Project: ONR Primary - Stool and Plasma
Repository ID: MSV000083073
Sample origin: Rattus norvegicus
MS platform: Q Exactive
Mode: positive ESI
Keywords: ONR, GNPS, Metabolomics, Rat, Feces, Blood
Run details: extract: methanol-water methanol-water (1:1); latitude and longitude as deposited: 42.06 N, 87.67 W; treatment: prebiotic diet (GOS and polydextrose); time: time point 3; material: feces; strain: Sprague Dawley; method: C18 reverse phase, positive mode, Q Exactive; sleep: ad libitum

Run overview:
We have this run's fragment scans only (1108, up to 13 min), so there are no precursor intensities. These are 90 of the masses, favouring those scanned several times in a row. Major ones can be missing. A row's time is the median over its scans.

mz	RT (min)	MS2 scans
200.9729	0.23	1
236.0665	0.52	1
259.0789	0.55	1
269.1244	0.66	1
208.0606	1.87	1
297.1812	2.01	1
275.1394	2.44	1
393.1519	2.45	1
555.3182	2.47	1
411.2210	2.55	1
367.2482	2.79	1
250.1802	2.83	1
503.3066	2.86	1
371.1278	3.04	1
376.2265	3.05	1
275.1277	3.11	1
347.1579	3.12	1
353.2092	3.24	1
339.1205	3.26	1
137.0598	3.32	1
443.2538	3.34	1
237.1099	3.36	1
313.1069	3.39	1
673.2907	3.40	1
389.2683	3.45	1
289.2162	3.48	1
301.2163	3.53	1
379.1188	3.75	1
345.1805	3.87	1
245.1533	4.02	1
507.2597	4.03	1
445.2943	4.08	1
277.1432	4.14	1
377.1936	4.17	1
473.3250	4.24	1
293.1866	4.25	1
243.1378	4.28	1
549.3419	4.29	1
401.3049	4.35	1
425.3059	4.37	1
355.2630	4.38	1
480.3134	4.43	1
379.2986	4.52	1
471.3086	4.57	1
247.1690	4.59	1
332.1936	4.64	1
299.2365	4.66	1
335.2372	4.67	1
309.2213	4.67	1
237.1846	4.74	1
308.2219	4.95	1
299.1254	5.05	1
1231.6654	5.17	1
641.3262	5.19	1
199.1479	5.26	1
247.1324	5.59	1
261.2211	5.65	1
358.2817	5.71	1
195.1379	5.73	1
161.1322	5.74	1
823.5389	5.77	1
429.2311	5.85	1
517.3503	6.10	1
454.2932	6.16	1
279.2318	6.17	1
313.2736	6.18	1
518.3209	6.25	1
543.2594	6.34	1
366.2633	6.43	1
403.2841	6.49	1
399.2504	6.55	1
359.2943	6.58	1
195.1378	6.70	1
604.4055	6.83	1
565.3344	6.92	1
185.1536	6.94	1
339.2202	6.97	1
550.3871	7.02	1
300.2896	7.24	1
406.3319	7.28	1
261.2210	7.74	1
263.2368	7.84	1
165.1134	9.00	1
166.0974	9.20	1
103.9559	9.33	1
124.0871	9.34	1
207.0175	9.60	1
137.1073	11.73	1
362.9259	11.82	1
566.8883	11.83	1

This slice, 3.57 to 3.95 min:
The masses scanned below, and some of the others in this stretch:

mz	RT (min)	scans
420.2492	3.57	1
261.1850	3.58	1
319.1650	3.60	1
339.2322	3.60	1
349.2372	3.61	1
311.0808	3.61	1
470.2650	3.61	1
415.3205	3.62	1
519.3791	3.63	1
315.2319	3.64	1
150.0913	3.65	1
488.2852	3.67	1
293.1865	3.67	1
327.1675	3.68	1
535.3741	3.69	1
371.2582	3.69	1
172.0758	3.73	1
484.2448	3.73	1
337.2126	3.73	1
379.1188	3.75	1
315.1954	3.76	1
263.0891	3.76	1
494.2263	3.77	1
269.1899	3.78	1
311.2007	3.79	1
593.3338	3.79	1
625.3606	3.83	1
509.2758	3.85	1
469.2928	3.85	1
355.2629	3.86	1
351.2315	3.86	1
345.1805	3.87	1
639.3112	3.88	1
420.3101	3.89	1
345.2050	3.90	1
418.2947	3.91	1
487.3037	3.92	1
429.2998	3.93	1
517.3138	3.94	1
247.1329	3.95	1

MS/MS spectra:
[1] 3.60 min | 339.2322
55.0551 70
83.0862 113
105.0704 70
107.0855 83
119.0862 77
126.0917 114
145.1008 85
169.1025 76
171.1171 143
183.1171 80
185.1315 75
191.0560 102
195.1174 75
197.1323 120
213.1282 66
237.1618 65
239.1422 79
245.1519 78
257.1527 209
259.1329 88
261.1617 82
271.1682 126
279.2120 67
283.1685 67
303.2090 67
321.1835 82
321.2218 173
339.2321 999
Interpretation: Best ion formula, uncertain: C23H31O2+.

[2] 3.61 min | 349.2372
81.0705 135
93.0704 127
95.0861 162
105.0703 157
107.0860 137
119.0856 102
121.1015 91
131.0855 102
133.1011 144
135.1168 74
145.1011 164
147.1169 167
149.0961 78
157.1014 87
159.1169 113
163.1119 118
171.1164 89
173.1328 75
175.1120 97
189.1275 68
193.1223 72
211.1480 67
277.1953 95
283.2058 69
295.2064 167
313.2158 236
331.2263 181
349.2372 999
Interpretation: Tentatively Alfadolone, CC12CC(=O)C3C(CCC4CC(O)CCC43C)C1CCC2C(=O)CO or a related isomer (C21H32O4, [M+H]+).
Candidates for C21H32O4 [M+H]+, with the chance of each: Alfadolone, CC12CC(=O)C3C(CCC4CC(O)CCC43C)C1CCC2C(=O)CO (0.29); CC(=O)C1(O)CCC2C3CCC4CC(O)CCC4(C)C3C(=O)CC21C (0.20); CC(=O)C1CCC2C3CCC4CC(O)C(O)CC4(C)C3C(=O)CC12C (0.07); not listed (0.44)
Peak formulas, by exact mass: 349.2372 precursor; 331.2263 C21H31O3+ (H2O lost); 313.2158 C21H29O2+ (2 H2O lost); 295.2064 C21H27O+ (3 H2O lost); 283.2058 C20H27O+; 277.1953 C21H25+; 193.1223 C12H17O2+ (C9H16O2 lost); 189.1275 C13H17O+ (C8H16O3 lost); 175.1120 C12H15O+ (C9H18O3 lost); 173.1328 C13H17+ (C8H16O4 lost); 171.1164 C13H15+ (C8H18O4 lost); 163.1119 C11H15O+ (C10H18O3 lost); 159.1169 C12H15+ (C9H18O4 lost); 157.1014 C12H13+ (C9H20O4 lost); 149.0961 C10H13O+; 147.1169 C11H15+; 145.1011 C11H13+; 135.1168 C10H15+; 133.1011 C10H13+; 131.0855 C10H11+; 121.1015 C9H13+; 119.0856 C9H11+; 107.0860 C8H11+; 105.0703 C8H9+; 95.0861 C7H11+; 93.0704 C7H9+; 81.0705 C6H9+

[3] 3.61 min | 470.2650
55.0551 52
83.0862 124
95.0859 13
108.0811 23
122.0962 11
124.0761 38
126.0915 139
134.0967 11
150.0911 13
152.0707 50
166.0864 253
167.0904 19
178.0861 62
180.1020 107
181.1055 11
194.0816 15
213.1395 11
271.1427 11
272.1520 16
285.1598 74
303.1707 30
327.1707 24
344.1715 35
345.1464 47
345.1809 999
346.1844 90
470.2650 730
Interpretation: Best ion formula, uncertain: C26H36N3O5+. Possibly formed in the source.
Peak formulas, by exact mass: 470.2650 precursor; 345.1809 C19H25N2O4+ (C7H11NO lost); 285.1598 C17H21N2O2+ (C9H15NO3 lost); 180.1020 C10H14NO2+; 178.0861 C10H12NO2+; 166.0864 C9H12NO2+; 152.0707 C8H10NO2+; 126.0915 C7H12NO+; 83.0862 C6H11+; 55.0551 C4H7+

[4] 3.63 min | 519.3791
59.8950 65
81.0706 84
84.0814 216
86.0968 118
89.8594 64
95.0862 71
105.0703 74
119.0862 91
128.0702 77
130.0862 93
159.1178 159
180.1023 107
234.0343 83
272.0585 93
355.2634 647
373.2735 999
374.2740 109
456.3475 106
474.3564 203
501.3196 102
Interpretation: Best ion formula, uncertain: C30H51N2O5+.
Peak formulas, by exact mass: 456.3475 C29H46NO3+ (CH5NO2 lost); 373.2735 C24H37O3+ (C6H14N2O2 lost); 355.2634 C24H35O2+ (C6H16N2O3 lost); 180.1023 C10H14NO2+; 159.1178 C12H15+; 130.0862 C6H12NO2+; 128.0702 C6H10NO2+; 119.0862 C9H11+; 105.0703 C8H9+; 95.0862 C7H11+; 86.0968 C5H12N+; 84.0814 C5H10N+; 81.0706 C6H9+

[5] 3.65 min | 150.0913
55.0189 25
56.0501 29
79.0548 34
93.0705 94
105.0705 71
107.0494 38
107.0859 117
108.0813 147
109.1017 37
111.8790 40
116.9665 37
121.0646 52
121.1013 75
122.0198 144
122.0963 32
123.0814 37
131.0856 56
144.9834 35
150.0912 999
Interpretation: Best ion formula, uncertain: C9H12NO+.
Candidates for C9H11NO [M+H]+, with the chance of each: 3-(2-Furanylmethylene)pyrrolidine, C(=C1CCNC1)c1ccco1 (0.13); 6-methyl-1,3-dihydroazonin-2-one, CC1=CC=CNC(=O)CC=C1 (0.06); not listed (0.81)
Peak formulas, by exact mass: 150.0912 precursor; 123.0814 C8H11O+ (HCN lost); 122.0963 C8H12N+ (CO lost); 121.0646 C8H9O+ (CH3N lost); 108.0813 C7H10N+ (C2H2O lost); 107.0859 C8H11+ (HNCO lost); 107.0494 C7H7O+ (C2H5N lost); 105.0705 C8H9+ (CH3NO lost); 93.0705 C7H9+ (C2H3NO lost); 79.0548 C6H7+ (C3H5NO lost); 56.0501 C3H6N+ (C6H6O lost); 55.0189 C3H3O+ (C6H9N lost)

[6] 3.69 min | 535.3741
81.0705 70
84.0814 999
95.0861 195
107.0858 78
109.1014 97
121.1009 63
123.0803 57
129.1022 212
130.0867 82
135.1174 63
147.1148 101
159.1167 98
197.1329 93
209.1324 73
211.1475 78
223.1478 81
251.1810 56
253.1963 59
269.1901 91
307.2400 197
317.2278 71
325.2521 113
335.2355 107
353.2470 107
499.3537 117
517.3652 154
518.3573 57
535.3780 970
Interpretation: Likely formula C30H50N2O6 ([M+H]+, ion C30H51N2O6+). Class: Steroids and steroid derivatives.
Candidates for C30H50N2O6 [M+H]+, with the chance of each: CC(C=CC(=O)NC(CCCCN)C(=O)O)C1CCC2C3C(O)C(O)C4CC(O)CCC4(C)C3CCC12C (in silico) (0.10); CC(=CCC(=O)NC(CCCCN)C(=O)O)C1CCC2C3C(O)CC4CC(O)CCC4(C)C3CC(O)C12C (in silico) (0.03); not listed (0.87)
Peak formulas, by exact mass: 535.3780 precursor; 517.3652 C30H49N2O5+ (H2O lost); 499.3537 C30H47N2O4+ (2 H2O lost); 325.2521 C23H33O+; 269.1901 C19H25O+; 253.1963 C19H25+; 223.1478 C17H19+; 211.1475 C16H19+; 209.1324 C16H17+; 197.1329 C15H17+; 159.1167 C12H15+; 135.1174 C10H15+; 130.0867 C6H12NO2+; 129.1022 C6H13N2O+; 123.0803 C8H11O+; 121.1009 C9H13+; 109.1014 C8H13+; 107.0858 C8H11+; 95.0861 C7H11+; 84.0814 C5H10N+; 81.0705 C6H9+

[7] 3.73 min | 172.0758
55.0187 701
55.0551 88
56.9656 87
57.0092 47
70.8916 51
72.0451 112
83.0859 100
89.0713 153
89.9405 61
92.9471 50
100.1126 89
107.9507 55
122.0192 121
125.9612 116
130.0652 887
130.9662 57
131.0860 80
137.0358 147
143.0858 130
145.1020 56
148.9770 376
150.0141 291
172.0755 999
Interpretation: Tentatively Indole-3-propionic acid, O=C(O)CCc1c[nH]c2ccccc12 (C11H11NO2, [M+H-H2O]+). Class: Indoles and derivatives.
Candidates for C11H11NO2 [M+H-H2O]+, with the chance of each: Indole-3-propionic acid, O=C(O)CCc1c[nH]c2ccccc12 (0.53); not listed (0.47)
Peak formulas, by exact mass: 172.0755 precursor; 130.0652 C9H8N+ (C2H2O lost); 72.0451 C3H6NO+ (C8H4 lost); 55.0187 C3H3O+ (C8H7N lost)

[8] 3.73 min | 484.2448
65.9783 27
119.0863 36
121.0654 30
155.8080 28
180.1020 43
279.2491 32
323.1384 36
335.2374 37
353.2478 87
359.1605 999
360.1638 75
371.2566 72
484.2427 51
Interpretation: Best ion formula, uncertain: C26H34N3O6+.
Peak formulas, by exact mass: 484.2427 precursor; 359.1605 C19H23N2O5+ (C7H11NO lost); 353.2478 C24H33O2+ (C2HN3O4 lost); 180.1020 C10H14NO2+

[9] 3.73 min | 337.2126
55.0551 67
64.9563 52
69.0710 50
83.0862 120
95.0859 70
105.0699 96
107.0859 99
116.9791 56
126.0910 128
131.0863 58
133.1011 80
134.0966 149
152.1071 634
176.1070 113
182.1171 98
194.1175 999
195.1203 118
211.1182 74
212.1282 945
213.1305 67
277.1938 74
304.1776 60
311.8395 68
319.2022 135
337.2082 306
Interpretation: Best ion formula, uncertain: C21H30NaO2+. Another ion of the same compound would help confirm this. Some main peaks are unassigned, so the spectrum may be mixed.

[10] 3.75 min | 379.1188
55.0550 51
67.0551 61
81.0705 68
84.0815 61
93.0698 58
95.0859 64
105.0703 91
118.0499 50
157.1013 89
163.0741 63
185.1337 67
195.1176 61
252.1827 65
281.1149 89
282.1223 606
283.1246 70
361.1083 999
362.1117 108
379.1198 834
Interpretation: Precursor loses H2O to 361.1083. Fragments with one fitting formula: 157.1013 C12H13+, 118.0499 C4H8NO3+, 105.0703 C8H9+, 95.0859 C7H11+, 93.0698 C7H9+, 84.0815 C5H10N+, 81.0705 C6H9+. Formula: undetermined. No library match.

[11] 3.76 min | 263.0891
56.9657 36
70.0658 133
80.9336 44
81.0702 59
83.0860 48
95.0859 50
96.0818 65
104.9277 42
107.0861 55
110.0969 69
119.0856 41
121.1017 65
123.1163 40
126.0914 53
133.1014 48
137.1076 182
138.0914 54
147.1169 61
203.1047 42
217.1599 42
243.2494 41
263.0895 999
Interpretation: Fragments with one fitting formula: 133.1014 C10H13+, 126.0914 C7H12NO+, 121.1017 C9H13+, 119.0856 C9H11+, 110.0969 C7H12N+, 107.0861 C8H11+, 95.0859 C7H11+, 83.0860 C6H11+, 81.0702 C6H9+. Formula: undetermined. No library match.

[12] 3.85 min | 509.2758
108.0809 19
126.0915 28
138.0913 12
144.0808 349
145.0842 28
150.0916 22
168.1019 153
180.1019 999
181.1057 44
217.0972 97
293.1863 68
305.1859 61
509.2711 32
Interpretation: Fragments with one fitting formula: 144.0808 C10H10N+. Tentative formulas, best first: C28H37N4O5+ 0.37. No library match.

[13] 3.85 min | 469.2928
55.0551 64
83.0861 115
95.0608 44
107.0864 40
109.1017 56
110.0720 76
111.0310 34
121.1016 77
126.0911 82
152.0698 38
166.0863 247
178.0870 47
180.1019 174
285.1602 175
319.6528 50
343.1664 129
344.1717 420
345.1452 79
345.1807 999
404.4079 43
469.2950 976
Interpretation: Ion formula C27H42NaO5+; adduct and structure open. Another ion of the same compound would help confirm this. Some main peaks are unassigned, so the spectrum may be mixed.

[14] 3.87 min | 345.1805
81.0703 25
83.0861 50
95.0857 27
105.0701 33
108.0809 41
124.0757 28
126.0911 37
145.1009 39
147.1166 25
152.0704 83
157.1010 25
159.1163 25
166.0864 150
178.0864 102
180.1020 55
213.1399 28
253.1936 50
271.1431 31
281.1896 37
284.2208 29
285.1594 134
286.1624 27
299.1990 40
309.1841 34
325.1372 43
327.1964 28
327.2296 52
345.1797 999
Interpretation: Best ion formula, uncertain: C19H25N2O4+. The call may need more than this one scan.
Peak formulas, by exact mass: 345.1797 precursor; 285.1594 C17H21N2O2+ (C2H4O2 lost); 213.1399 C14H17N2+ (C5H8O4 lost); 180.1020 C10H14NO2+ (C9H11NO2 lost); 178.0864 C10H12NO2+ (C9H13NO2 lost); 166.0864 C9H12NO2+ (C10H13NO2 lost); 159.1163 C12H15+ (C7H10N2O4 lost); 157.1010 C12H13+ (C7H12N2O4 lost); 152.0704 C8H10NO2+ (C11H15NO2 lost); 147.1166 C11H15+ (C8H10N2O4 lost); 145.1009 C11H13+; 126.0911 C7H12NO+; 124.0757 C7H10NO+; 108.0809 C7H10N+; 105.0701 C8H9+; 95.0857 C7H11+; 83.0861 C6H11+; 81.0703 C6H9+

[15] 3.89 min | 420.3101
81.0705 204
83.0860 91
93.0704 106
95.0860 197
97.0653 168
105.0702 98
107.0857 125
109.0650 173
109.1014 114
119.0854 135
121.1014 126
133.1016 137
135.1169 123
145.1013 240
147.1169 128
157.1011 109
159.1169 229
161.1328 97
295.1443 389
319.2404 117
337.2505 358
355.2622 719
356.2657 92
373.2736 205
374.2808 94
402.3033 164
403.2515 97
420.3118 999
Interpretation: Ion formula C25H42NO4+; adduct and structure open.
Peak formulas, by exact mass: 420.3118 precursor; 374.2808 C24H38O3+•; 373.2736 C24H37O3+ (CH5NO lost); 161.1328 C12H17+; 159.1169 C12H15+; 157.1011 C12H13+; 147.1169 C11H15+; 145.1013 C11H13+; 135.1169 C10H15+; 133.1016 C10H13+; 121.1014 C9H13+; 119.0854 C9H11+; 109.1014 C8H13+; 109.0650 C7H9O+; 107.0857 C8H11+; 105.0702 C8H9+; 97.0653 C6H9O+; 95.0860 C7H11+; 93.0704 C7H9+; 83.0860 C6H11+; 81.0705 C6H9+

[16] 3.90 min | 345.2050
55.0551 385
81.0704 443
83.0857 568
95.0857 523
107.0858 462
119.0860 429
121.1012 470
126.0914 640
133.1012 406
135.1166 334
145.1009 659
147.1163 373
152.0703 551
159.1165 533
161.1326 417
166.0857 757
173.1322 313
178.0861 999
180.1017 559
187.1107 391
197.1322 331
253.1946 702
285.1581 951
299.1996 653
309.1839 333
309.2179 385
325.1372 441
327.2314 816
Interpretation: Ion formula C21H29O4+; adduct and structure open. This scan alone may not settle the call.

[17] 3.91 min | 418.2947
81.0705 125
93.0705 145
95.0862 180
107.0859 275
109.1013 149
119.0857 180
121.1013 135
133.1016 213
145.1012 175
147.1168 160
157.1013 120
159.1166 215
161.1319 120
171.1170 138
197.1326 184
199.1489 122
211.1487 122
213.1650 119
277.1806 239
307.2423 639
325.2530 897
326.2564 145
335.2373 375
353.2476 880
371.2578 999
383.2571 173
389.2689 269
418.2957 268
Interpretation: Precursor ion composition C25H40NO4+; no structure assigned.
Peak formulas, by exact mass: 418.2957 precursor; 389.2689 C24H37O4+ (CH3N lost); 371.2578 C24H35O3+ (CH5NO lost); 353.2476 C24H33O2+; 335.2373 C24H31O+; 325.2530 C23H33O+ (C2H7NO3 lost); 307.2423 C23H31+; 277.1806 C17H25O3+ (C8H15NO lost); 213.1650 C16H21+; 211.1487 C16H19+; 199.1489 C15H19+; 197.1326 C15H17+; 171.1170 C13H15+; 161.1319 C12H17+; 159.1166 C12H15+; 157.1013 C12H13+; 147.1168 C11H15+; 145.1012 C11H13+; 133.1016 C10H13+; 121.1013 C9H13+; 119.0857 C9H11+; 109.1013 C8H13+; 107.0859 C8H11+; 95.0862 C7H11+; 93.0705 C7H9+; 81.0705 C6H9+

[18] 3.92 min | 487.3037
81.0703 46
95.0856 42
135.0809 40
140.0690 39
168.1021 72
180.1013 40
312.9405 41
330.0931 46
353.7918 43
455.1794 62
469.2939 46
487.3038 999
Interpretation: Ion formula C27H44NaO6+; adduct and structure open. This scan alone may not settle the call.

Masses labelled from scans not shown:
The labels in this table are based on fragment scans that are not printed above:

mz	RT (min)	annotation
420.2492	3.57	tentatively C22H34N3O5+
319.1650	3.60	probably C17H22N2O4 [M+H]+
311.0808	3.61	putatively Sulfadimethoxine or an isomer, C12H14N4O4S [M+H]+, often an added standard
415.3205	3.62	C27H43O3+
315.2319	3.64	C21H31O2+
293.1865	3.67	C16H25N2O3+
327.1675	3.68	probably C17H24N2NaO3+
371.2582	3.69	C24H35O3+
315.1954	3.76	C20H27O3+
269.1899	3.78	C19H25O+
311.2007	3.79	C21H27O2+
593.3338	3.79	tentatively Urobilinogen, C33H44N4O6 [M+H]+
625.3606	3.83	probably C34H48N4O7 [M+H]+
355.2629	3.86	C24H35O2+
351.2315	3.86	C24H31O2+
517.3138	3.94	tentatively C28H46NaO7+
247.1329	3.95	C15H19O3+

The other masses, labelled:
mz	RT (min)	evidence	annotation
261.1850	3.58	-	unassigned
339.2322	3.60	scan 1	tentatively C23H31O2+
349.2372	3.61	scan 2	tentatively Alfadolone or an isomer, C21H32O4 [M+H]+
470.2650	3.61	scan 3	tentatively C26H36N3O5+
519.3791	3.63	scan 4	tentatively C30H51N2O5+
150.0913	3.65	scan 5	tentatively C9H12NO+
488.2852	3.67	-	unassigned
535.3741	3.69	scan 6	probably C30H50N2O6 [M+H]+
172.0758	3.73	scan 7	tentatively Indole-3-propionic acid, C11H11NO2 [M+H-H2O]+
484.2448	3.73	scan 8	tentatively C26H34N3O6+
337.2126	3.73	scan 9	tentatively C21H30NaO2+ (the spectrum may be mixed)
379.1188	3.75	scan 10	unassigned
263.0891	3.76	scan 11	unassigned
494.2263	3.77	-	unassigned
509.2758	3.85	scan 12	unassigned
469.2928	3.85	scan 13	probably C27H42NaO5+ (the spectrum may be mixed)
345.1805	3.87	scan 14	tentatively C19H25N2O4+
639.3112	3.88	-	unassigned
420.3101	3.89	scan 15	C25H42NO4+
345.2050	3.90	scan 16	probably C21H29O4+
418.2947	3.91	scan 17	C25H40NO4+
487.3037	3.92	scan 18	probably C27H44NaO6+
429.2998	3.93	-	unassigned